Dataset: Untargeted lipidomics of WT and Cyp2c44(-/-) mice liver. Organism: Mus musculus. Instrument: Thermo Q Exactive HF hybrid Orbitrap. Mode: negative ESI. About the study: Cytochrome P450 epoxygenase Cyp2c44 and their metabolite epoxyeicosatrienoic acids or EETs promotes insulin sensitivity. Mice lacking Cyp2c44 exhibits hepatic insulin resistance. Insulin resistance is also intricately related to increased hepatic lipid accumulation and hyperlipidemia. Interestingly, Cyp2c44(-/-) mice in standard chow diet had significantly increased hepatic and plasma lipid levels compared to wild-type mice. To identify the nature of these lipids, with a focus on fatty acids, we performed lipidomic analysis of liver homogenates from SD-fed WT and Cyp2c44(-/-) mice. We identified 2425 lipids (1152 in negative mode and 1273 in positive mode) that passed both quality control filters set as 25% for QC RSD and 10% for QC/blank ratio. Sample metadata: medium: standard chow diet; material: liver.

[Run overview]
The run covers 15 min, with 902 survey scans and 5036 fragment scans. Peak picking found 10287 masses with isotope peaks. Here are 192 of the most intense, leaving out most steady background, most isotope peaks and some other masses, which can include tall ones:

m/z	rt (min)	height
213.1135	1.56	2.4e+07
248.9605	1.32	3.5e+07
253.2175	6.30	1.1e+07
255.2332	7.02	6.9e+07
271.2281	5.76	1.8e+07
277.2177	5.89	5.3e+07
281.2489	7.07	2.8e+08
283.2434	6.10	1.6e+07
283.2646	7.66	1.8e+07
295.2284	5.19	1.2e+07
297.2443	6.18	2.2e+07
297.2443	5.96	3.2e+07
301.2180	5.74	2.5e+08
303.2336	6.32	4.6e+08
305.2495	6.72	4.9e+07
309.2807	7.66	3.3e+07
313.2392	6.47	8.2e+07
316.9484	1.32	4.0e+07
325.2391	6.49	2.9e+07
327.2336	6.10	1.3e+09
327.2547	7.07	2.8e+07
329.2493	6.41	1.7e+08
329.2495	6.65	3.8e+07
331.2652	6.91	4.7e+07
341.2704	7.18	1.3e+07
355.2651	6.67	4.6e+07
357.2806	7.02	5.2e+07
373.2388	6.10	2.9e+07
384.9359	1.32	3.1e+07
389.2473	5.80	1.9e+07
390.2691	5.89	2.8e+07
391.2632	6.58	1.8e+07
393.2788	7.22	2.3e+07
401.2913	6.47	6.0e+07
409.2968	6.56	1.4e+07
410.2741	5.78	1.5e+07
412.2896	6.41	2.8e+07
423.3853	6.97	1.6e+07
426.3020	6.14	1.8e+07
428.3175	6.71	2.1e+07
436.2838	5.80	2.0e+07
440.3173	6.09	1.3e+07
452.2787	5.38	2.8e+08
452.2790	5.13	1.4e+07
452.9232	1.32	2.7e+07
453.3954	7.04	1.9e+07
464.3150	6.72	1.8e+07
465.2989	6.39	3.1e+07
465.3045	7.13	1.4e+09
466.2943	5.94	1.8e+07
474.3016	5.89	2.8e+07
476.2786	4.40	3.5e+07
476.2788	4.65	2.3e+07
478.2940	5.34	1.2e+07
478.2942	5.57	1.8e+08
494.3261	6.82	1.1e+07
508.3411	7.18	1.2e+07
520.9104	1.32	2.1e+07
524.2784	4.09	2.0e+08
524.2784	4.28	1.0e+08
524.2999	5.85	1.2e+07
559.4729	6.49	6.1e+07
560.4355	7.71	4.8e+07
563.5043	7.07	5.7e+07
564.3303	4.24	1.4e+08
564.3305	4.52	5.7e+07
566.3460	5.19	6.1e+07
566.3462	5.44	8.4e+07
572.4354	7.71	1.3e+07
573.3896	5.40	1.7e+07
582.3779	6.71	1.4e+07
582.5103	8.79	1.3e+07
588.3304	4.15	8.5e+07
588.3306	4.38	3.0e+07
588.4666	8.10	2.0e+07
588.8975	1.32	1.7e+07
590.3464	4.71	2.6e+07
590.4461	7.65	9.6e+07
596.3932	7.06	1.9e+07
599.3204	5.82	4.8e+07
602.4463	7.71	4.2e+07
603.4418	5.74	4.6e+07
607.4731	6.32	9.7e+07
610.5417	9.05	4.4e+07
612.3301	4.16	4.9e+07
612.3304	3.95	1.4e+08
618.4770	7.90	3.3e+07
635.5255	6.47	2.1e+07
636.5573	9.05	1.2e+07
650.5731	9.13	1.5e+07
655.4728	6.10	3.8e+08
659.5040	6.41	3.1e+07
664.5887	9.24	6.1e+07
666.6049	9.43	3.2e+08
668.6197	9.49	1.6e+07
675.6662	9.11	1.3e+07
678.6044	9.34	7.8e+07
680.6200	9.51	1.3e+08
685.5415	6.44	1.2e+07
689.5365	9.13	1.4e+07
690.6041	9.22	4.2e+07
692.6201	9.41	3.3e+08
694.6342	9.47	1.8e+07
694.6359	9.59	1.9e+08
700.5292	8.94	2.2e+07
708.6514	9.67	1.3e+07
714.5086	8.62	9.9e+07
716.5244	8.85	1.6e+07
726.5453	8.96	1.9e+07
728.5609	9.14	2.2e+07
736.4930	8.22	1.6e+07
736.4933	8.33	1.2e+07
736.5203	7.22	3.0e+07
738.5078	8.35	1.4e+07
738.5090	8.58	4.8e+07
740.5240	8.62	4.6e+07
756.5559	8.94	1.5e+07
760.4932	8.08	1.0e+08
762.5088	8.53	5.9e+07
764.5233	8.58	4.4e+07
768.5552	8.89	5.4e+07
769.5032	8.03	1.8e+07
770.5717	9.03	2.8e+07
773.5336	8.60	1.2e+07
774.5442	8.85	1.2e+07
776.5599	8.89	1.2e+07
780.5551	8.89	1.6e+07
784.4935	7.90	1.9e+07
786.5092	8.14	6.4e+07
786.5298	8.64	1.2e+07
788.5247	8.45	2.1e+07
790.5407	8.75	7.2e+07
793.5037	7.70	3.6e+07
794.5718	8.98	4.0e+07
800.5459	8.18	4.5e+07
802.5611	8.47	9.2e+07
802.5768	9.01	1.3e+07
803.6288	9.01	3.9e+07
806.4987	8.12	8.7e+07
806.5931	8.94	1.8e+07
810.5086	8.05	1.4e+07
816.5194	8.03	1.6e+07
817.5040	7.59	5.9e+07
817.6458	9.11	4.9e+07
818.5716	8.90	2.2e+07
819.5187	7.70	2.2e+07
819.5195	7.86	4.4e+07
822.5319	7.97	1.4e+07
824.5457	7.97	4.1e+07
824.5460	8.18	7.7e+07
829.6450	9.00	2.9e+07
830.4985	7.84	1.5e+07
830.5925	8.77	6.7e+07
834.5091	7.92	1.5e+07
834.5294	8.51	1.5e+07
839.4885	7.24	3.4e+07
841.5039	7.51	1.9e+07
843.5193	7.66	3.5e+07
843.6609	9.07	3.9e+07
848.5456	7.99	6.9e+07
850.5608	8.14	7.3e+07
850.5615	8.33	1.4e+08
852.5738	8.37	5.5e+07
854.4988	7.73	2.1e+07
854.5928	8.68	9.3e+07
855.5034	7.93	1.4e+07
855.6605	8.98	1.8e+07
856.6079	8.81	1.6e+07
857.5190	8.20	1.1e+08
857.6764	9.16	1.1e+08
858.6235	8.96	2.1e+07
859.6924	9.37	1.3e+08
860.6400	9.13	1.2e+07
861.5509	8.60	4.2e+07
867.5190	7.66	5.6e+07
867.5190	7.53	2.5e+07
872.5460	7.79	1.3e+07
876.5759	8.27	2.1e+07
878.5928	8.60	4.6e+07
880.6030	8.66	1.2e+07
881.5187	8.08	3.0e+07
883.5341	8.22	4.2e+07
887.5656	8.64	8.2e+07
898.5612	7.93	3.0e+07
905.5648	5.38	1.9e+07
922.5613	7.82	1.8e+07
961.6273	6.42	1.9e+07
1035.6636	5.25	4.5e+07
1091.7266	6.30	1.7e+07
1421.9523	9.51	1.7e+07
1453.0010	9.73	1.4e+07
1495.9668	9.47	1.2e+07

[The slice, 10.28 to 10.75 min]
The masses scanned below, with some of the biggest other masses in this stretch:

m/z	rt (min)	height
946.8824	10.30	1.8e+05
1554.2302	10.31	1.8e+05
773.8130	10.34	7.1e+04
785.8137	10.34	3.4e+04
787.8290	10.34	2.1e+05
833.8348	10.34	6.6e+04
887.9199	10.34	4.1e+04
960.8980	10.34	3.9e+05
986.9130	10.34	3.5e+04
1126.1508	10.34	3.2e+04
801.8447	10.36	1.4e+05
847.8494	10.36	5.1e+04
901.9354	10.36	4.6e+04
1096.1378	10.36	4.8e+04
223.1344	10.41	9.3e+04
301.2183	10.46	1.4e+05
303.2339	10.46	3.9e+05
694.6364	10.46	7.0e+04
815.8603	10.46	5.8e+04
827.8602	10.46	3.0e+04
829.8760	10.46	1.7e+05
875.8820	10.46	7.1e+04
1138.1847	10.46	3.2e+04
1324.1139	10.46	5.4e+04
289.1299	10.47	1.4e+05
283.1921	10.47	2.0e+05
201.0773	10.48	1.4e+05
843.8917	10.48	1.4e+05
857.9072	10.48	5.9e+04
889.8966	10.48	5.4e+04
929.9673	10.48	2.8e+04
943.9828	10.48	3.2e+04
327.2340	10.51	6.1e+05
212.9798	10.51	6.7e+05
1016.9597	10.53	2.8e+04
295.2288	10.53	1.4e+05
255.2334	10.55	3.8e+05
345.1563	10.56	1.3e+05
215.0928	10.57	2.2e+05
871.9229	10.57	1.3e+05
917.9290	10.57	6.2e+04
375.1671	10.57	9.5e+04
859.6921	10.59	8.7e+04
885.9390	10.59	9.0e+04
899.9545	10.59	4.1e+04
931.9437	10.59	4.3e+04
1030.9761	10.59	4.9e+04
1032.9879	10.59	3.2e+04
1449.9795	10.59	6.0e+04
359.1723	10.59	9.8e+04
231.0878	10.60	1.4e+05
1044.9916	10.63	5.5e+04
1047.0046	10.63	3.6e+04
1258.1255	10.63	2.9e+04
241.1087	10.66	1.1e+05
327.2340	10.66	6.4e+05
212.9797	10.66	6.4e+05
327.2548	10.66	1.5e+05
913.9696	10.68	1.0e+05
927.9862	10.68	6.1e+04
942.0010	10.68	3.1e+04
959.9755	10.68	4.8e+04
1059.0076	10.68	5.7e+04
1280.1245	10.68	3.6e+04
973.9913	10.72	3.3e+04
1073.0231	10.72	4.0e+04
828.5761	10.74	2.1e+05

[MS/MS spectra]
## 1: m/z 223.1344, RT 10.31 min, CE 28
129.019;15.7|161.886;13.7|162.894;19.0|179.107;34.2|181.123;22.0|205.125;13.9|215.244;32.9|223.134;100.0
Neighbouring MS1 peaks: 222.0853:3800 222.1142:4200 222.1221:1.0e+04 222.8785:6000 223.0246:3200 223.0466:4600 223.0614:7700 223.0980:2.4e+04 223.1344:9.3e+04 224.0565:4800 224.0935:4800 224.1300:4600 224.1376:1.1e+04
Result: The ion is C13H19O3-. This scan alone may not settle the call.

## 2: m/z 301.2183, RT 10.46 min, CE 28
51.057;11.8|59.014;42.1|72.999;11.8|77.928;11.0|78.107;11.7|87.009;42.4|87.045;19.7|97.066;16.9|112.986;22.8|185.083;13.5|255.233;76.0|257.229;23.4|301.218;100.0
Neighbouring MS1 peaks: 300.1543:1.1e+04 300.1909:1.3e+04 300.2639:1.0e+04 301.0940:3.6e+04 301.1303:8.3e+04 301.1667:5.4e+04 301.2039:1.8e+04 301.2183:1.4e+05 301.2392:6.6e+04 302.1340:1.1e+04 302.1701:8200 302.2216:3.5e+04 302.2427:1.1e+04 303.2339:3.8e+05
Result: The ion is C20H29O2-. This scan alone may not settle the call. The spectrum may be mixed.

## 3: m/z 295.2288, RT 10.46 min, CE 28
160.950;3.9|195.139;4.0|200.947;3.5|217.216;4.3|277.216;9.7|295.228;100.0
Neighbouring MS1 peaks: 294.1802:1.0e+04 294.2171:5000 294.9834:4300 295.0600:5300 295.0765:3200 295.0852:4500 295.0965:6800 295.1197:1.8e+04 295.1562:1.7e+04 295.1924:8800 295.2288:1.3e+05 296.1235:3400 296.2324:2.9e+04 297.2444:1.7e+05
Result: The ion is C18H31O3-.

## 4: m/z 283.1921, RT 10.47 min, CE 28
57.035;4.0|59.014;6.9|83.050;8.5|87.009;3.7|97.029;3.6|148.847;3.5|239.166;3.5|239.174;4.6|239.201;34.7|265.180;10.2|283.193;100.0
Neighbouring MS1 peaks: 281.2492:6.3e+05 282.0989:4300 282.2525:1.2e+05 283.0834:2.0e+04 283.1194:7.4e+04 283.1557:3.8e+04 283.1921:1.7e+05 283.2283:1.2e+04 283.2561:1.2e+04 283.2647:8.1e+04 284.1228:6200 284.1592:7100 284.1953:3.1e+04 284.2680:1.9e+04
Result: Ion C16H27O4-, likely [M-H]- of C16H28O4; structure open. (p = 0.88) The spectrum may be mixed.
Fragment ions:
- m/z 283.193 precursor
- m/z 265.180 C16H25O3-
- m/z 239.201 C15H27O2-
- m/z 239.166 C14H23O3-
- m/z 87.009 C3H3O3-
- m/z 83.050 C5H7O-
- m/z 59.014 C2H3O2-
- m/z 57.035 C3H5O-

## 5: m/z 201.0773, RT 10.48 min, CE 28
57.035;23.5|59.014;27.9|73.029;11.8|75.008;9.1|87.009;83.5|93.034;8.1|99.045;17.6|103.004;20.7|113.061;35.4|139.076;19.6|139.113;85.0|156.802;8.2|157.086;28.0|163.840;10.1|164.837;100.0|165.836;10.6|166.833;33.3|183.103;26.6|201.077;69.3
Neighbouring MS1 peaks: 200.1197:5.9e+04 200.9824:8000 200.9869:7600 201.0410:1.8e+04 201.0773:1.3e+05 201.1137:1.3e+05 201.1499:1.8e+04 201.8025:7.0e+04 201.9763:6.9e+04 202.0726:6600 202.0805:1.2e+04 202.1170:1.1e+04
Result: Tentative composition C9H13O5-. This spectrum alone may not be enough to confirm it. (p = 0.71) The spectrum may be mixed.
Fragment ions:
- m/z 201.077 precursor
- m/z 157.086 C8H13O3-
- m/z 139.076 C8H11O2-
- m/z 113.061 C6H9O2-
- m/z 103.004 C3H3O4-
- m/z 99.045 C5H7O2-
- m/z 93.034 C6H5O-
- m/z 87.009 C3H3O3-
- m/z 75.008 C2H3O3-
- m/z 73.029 C3H5O2-
- m/z 59.014 C2H3O2-
- m/z 57.035 C3H5O-

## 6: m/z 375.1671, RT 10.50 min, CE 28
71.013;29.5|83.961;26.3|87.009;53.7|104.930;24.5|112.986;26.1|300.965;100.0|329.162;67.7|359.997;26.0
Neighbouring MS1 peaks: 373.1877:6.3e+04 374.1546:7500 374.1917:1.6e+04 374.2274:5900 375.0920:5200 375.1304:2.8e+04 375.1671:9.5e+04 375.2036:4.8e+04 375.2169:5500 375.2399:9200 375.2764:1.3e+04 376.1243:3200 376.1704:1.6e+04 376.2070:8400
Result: Tentative composition C17H27O9-. Some main peaks are unassigned, so the spectrum may be mixed. The spectrum may be mixed.

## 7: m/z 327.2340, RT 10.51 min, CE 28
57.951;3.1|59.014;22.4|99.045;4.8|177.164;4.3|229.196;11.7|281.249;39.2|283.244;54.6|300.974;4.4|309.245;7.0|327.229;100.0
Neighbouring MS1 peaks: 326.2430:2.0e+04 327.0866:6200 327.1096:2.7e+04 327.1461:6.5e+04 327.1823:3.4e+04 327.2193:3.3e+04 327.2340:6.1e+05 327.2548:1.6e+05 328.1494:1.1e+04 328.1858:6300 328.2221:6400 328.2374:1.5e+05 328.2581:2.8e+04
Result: Mass differences fit CO2 to 283.244. Fragments with one fitting formula: 99.045 C5H7O2-, 59.014 C2H3O2-. No formula scored well. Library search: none.

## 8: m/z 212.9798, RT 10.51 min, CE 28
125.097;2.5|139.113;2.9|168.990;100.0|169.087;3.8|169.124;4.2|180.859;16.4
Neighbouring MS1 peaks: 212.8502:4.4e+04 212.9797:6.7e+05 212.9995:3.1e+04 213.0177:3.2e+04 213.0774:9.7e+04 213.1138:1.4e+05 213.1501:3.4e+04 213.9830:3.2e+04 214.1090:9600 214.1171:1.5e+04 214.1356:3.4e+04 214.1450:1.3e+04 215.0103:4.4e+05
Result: [M-H]- of C4HF7O2; best candidate, uncertain: PFBA, O=C(O)C(F)(F)C(F)(F)C(F)(F)F. (p = 0.58). Class: Alkyl halides.
Fragment ions:
- m/z 168.990 C3F7-
Possible structures for C4HF7O2 [M-H]- (probability):
- 0.58 PFBA, O=C(O)C(F)(F)C(F)(F)C(F)(F)F
- 0.42 not listed

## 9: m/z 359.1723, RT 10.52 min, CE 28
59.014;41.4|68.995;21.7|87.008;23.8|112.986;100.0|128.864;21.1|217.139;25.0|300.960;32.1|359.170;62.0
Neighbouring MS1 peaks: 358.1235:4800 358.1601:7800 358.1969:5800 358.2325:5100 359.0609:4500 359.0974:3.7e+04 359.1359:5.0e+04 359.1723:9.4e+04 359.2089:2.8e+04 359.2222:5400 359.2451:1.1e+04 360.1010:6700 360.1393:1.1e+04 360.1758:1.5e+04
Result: Fragments with one fitting formula: 87.008 C3H3O3-, 59.014 C2H3O2-. No formula scored well. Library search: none. The spectrum may be mixed.

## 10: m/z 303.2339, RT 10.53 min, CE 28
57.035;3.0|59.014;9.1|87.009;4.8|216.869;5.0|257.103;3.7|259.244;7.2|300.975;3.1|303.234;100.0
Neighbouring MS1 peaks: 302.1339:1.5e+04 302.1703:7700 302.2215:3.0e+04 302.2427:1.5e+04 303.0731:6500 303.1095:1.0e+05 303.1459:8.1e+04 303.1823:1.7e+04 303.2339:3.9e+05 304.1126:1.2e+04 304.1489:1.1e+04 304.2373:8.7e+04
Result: Tentative composition C20H31O2-. May be an in-source fragment. (p = 0.58).
Fragment ions:
- m/z 303.234 precursor
- m/z 259.244 C19H31-
- m/z 59.014 C2H3O2-
- m/z 57.035 C3H5O-

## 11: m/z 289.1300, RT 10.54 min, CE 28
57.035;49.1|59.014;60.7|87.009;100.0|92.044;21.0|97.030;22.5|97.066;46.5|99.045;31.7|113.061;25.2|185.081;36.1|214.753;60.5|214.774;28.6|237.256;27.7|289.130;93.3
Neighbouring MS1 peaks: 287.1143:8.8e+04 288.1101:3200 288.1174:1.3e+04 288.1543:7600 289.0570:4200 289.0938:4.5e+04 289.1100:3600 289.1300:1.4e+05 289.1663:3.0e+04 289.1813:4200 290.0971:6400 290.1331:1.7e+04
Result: Tentative composition C13H21O7-. (p = 0.73).
Fragment ions:
- m/z 289.130 precursor
- m/z 185.081 C9H13O4-
- m/z 113.061 C6H9O2-
- m/z 99.045 C5H7O2-
- m/z 97.066 C6H9O-
- m/z 97.030 C5H5O2-
- m/z 87.009 C3H3O3-
- m/z 59.014 C2H3O2-
- m/z 57.035 C3H5O-

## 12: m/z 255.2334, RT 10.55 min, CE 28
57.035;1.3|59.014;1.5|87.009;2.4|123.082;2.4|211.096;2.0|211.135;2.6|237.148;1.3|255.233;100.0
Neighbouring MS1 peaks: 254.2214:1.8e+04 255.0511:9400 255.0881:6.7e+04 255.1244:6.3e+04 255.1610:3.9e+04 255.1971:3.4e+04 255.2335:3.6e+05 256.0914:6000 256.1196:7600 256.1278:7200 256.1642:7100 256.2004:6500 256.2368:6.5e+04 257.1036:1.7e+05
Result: Ion C16H31O2-, likely [M-H]- of C16H32O2; structure open.

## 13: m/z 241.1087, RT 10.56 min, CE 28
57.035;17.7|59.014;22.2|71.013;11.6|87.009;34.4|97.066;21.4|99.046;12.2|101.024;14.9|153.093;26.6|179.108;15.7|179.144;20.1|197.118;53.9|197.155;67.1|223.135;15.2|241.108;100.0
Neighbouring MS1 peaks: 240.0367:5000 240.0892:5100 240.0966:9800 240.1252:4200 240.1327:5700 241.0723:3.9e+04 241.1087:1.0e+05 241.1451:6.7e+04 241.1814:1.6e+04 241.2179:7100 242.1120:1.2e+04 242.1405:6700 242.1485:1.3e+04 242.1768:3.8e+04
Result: Tentative composition C12H17O5-. (p = 0.83) The spectrum may be mixed.
Fragment ions:
- m/z 241.108 precursor
- m/z 197.118 C11H17O3-
- m/z 179.108 C11H15O2-
- m/z 153.093 C9H13O2-
- m/z 101.024 C4H5O3-
- m/z 99.046 C5H7O2-
- m/z 97.066 C6H9O-
- m/z 87.009 C3H3O3-
- m/z 71.013 C3H3O2-
- m/z 59.014 C2H3O2-
- m/z 57.035 C3H5O-

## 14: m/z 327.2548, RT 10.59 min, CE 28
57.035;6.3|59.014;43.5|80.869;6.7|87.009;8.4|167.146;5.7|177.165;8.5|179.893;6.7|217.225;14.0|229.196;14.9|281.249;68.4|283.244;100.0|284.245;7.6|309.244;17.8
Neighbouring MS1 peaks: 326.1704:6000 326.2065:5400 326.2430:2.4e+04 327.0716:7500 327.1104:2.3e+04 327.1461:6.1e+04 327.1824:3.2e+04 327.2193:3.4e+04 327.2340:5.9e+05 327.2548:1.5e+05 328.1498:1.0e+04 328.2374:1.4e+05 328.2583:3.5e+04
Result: The ion is C19H35O4-. (p = 1.00) The spectrum may be mixed.
Fragment ions:
- m/z 309.244 C19H33O3-
- m/z 281.249 C18H33O2-
- m/z 229.196 C17H25-
- m/z 177.165 C13H21-
- m/z 87.009 C3H3O3-
- m/z 59.014 C2H3O2-
- m/z 57.035 C3H5O-

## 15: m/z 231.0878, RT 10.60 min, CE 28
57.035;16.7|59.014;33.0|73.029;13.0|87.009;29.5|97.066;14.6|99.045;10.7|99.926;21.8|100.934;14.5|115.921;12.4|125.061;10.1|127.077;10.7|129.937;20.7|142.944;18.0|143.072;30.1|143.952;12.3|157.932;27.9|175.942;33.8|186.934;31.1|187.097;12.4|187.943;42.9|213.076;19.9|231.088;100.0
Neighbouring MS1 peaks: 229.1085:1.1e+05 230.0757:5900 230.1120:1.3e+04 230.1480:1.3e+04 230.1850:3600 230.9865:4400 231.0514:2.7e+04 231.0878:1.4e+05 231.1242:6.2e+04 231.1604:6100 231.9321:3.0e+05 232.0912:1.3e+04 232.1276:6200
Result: The ion is C10H15O6-.

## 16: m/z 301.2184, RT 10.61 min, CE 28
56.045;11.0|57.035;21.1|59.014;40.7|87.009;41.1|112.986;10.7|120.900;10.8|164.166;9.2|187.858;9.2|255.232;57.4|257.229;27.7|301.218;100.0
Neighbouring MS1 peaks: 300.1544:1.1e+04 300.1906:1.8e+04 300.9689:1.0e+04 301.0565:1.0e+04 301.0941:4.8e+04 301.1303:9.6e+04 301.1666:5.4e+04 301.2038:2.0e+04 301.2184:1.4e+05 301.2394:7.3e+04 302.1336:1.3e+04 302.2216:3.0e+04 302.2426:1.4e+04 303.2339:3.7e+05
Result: The ion is C20H29O2-. The spectrum may be mixed.

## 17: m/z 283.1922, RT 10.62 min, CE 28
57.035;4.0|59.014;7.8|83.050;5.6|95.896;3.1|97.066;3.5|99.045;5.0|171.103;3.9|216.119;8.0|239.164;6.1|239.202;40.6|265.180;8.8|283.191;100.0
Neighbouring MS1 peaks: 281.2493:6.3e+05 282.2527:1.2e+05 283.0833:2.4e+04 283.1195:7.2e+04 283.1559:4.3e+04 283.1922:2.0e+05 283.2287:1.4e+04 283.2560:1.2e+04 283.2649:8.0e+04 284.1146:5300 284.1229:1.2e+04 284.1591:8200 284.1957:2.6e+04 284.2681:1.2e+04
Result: Ion C16H27O4-, likely [M-H]- of C16H28O4; structure open. (p = 0.88) The spectrum may be mixed.
Fragment ions:
- m/z 283.191 precursor
- m/z 239.202 C15H27O2-
- m/z 171.103 C9H15O3-
- m/z 99.045 C5H7O2-
- m/z 97.066 C6H9O-
- m/z 83.050 C5H7O-
- m/z 59.014 C2H3O2-
- m/z 57.035 C3H5O-

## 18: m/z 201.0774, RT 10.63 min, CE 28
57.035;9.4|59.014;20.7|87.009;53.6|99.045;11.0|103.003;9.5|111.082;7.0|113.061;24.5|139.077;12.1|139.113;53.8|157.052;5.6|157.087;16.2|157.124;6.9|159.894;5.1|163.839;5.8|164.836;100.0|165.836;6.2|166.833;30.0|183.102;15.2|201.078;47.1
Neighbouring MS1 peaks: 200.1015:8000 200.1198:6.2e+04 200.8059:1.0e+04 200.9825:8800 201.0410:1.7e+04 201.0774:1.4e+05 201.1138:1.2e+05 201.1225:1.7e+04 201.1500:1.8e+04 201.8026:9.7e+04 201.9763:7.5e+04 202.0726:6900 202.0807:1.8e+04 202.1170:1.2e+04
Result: Tentative composition C9H13O5-. This spectrum alone may not be enough to confirm it. The spectrum may be mixed.

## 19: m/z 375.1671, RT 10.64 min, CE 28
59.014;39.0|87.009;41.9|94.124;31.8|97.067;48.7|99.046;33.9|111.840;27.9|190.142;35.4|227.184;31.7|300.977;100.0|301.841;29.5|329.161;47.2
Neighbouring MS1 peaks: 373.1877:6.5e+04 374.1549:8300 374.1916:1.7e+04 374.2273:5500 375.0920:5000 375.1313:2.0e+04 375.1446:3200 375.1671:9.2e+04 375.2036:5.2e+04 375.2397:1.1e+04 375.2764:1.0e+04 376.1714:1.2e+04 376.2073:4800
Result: Tentative composition C17H27O9-. Some main peaks are unassigned, so the spectrum may be mixed. The spectrum may be mixed.

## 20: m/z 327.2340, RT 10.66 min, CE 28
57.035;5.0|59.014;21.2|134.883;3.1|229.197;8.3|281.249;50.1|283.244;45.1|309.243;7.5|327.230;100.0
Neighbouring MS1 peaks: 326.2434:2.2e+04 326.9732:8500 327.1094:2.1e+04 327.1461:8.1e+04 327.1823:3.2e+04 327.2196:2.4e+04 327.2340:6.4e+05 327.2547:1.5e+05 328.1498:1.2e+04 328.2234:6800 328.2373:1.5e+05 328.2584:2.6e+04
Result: Mass differences fit CO2 to 283.244. Fragments with one fitting formula: 59.014 C2H3O2-, 57.035 C3H5O-. No formula scored well. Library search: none.

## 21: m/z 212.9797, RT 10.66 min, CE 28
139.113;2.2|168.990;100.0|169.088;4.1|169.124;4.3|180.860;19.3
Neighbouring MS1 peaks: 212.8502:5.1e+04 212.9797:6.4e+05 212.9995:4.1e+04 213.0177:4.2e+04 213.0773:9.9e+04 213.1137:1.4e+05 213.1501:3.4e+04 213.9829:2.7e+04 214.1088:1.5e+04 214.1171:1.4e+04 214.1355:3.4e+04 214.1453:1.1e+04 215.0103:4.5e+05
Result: [M-H]- of C4HF7O2; best candidate, uncertain: PFBA, O=C(O)C(F)(F)C(F)(F)C(F)(F)F. (p = 0.58). Class: Alkyl halides.
Fragment ions:
- m/z 168.990 C3F7-
Possible structures for C4HF7O2 [M-H]- (probability):
- 0.58 PFBA, O=C(O)C(F)(F)C(F)(F)C(F)(F)F
- 0.42 not listed

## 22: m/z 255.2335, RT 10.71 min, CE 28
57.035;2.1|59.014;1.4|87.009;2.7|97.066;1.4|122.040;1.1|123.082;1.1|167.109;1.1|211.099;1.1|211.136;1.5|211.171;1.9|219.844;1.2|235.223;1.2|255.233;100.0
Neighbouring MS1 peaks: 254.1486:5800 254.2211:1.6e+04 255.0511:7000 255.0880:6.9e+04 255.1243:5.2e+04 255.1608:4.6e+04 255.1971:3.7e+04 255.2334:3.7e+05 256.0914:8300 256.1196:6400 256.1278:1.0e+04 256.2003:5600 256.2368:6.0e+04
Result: Ion C16H31O2-, likely [M-H]- of C16H32O2; structure open.

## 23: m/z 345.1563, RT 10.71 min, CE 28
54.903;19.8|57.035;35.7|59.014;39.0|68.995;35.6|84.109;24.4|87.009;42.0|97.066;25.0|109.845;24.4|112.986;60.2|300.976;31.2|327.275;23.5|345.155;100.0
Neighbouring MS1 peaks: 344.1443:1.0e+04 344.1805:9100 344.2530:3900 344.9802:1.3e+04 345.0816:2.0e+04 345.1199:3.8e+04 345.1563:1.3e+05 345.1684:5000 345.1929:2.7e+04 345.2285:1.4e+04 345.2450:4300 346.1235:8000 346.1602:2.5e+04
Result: Tentative composition C16H25O8-. This scan alone may not settle the call.

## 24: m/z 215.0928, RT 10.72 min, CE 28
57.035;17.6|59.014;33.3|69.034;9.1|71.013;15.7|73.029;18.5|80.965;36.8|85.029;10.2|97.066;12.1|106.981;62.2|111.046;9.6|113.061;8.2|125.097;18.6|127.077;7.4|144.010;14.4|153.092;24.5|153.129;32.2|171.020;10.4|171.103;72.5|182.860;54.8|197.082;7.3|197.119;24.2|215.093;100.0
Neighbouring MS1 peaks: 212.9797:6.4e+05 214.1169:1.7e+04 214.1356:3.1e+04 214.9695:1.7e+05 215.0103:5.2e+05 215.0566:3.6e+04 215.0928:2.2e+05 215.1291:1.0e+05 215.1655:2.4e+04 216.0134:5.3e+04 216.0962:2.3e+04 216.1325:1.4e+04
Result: The ion is C10H15O5-. The spectrum may be mixed.

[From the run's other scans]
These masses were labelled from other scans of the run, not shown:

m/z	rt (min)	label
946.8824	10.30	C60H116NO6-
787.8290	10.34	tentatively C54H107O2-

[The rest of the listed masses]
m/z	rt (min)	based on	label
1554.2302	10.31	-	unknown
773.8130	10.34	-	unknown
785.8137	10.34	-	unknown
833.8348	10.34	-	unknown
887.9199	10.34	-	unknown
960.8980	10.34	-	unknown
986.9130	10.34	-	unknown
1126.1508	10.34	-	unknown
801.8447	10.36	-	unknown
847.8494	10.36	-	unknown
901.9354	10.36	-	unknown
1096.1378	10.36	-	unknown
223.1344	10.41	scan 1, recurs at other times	probably C13H19O3- (perhaps background, or a peak's tail)
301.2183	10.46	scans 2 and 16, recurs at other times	probably C20H29O2- (the spectrum may be mixed) (perhaps background, or a peak's tail)
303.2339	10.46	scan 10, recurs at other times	tentatively C20H31O2- (perhaps background, or a peak's tail)
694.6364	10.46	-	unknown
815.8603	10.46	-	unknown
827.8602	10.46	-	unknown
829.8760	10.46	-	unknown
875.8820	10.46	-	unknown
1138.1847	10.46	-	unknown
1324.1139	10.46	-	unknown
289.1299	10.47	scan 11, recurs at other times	tentatively C13H21O7- (perhaps background, or a peak's tail)
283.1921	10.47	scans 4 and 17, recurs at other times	probably C16H28O4 [M-H]- (the spectrum may be mixed) (perhaps background, or a peak's tail)
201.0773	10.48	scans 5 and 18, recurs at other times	tentatively C9H13O5- (the spectrum may be mixed) (perhaps background, or a peak's tail)
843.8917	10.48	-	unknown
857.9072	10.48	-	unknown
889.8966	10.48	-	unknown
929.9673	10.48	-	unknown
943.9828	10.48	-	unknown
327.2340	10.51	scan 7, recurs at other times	unknown (perhaps background, or a peak's tail)
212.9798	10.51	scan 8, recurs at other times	tentatively PFBA, C4HF7O2 [M-H]-, usually a lab contaminant (perhaps background, or a peak's tail)
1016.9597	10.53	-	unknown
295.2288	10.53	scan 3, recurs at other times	probably C18H31O3- (perhaps background, or a peak's tail)
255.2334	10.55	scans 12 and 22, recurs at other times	probably C16H32O2 [M-H]- (perhaps background, or a peak's tail)
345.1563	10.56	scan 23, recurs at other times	tentatively C16H25O8- (perhaps background, or a peak's tail)
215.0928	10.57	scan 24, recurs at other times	probably C10H15O5- (the spectrum may be mixed) (perhaps background, or a peak's tail)
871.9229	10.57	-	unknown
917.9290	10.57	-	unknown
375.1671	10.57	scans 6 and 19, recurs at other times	tentatively C17H27O9- (the spectrum may be mixed) (perhaps background, or a peak's tail)
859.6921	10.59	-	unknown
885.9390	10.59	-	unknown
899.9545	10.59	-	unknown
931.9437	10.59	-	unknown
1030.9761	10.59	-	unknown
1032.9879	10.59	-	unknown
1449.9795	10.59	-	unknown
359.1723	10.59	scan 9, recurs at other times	unknown (perhaps background, or a peak's tail)
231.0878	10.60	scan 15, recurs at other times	probably C10H15O6- (perhaps background, or a peak's tail)
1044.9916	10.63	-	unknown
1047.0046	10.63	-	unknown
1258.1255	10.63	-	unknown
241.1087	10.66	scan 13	tentatively C12H17O5- (the spectrum may be mixed)
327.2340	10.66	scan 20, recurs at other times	unknown (perhaps background, or a peak's tail)
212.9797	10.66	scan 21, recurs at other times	tentatively PFBA, C4HF7O2 [M-H]-, usually a lab contaminant (perhaps background, or a peak's tail)
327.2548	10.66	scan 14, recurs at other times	C19H35O4- (the spectrum may be mixed) (perhaps background, or a peak's tail)
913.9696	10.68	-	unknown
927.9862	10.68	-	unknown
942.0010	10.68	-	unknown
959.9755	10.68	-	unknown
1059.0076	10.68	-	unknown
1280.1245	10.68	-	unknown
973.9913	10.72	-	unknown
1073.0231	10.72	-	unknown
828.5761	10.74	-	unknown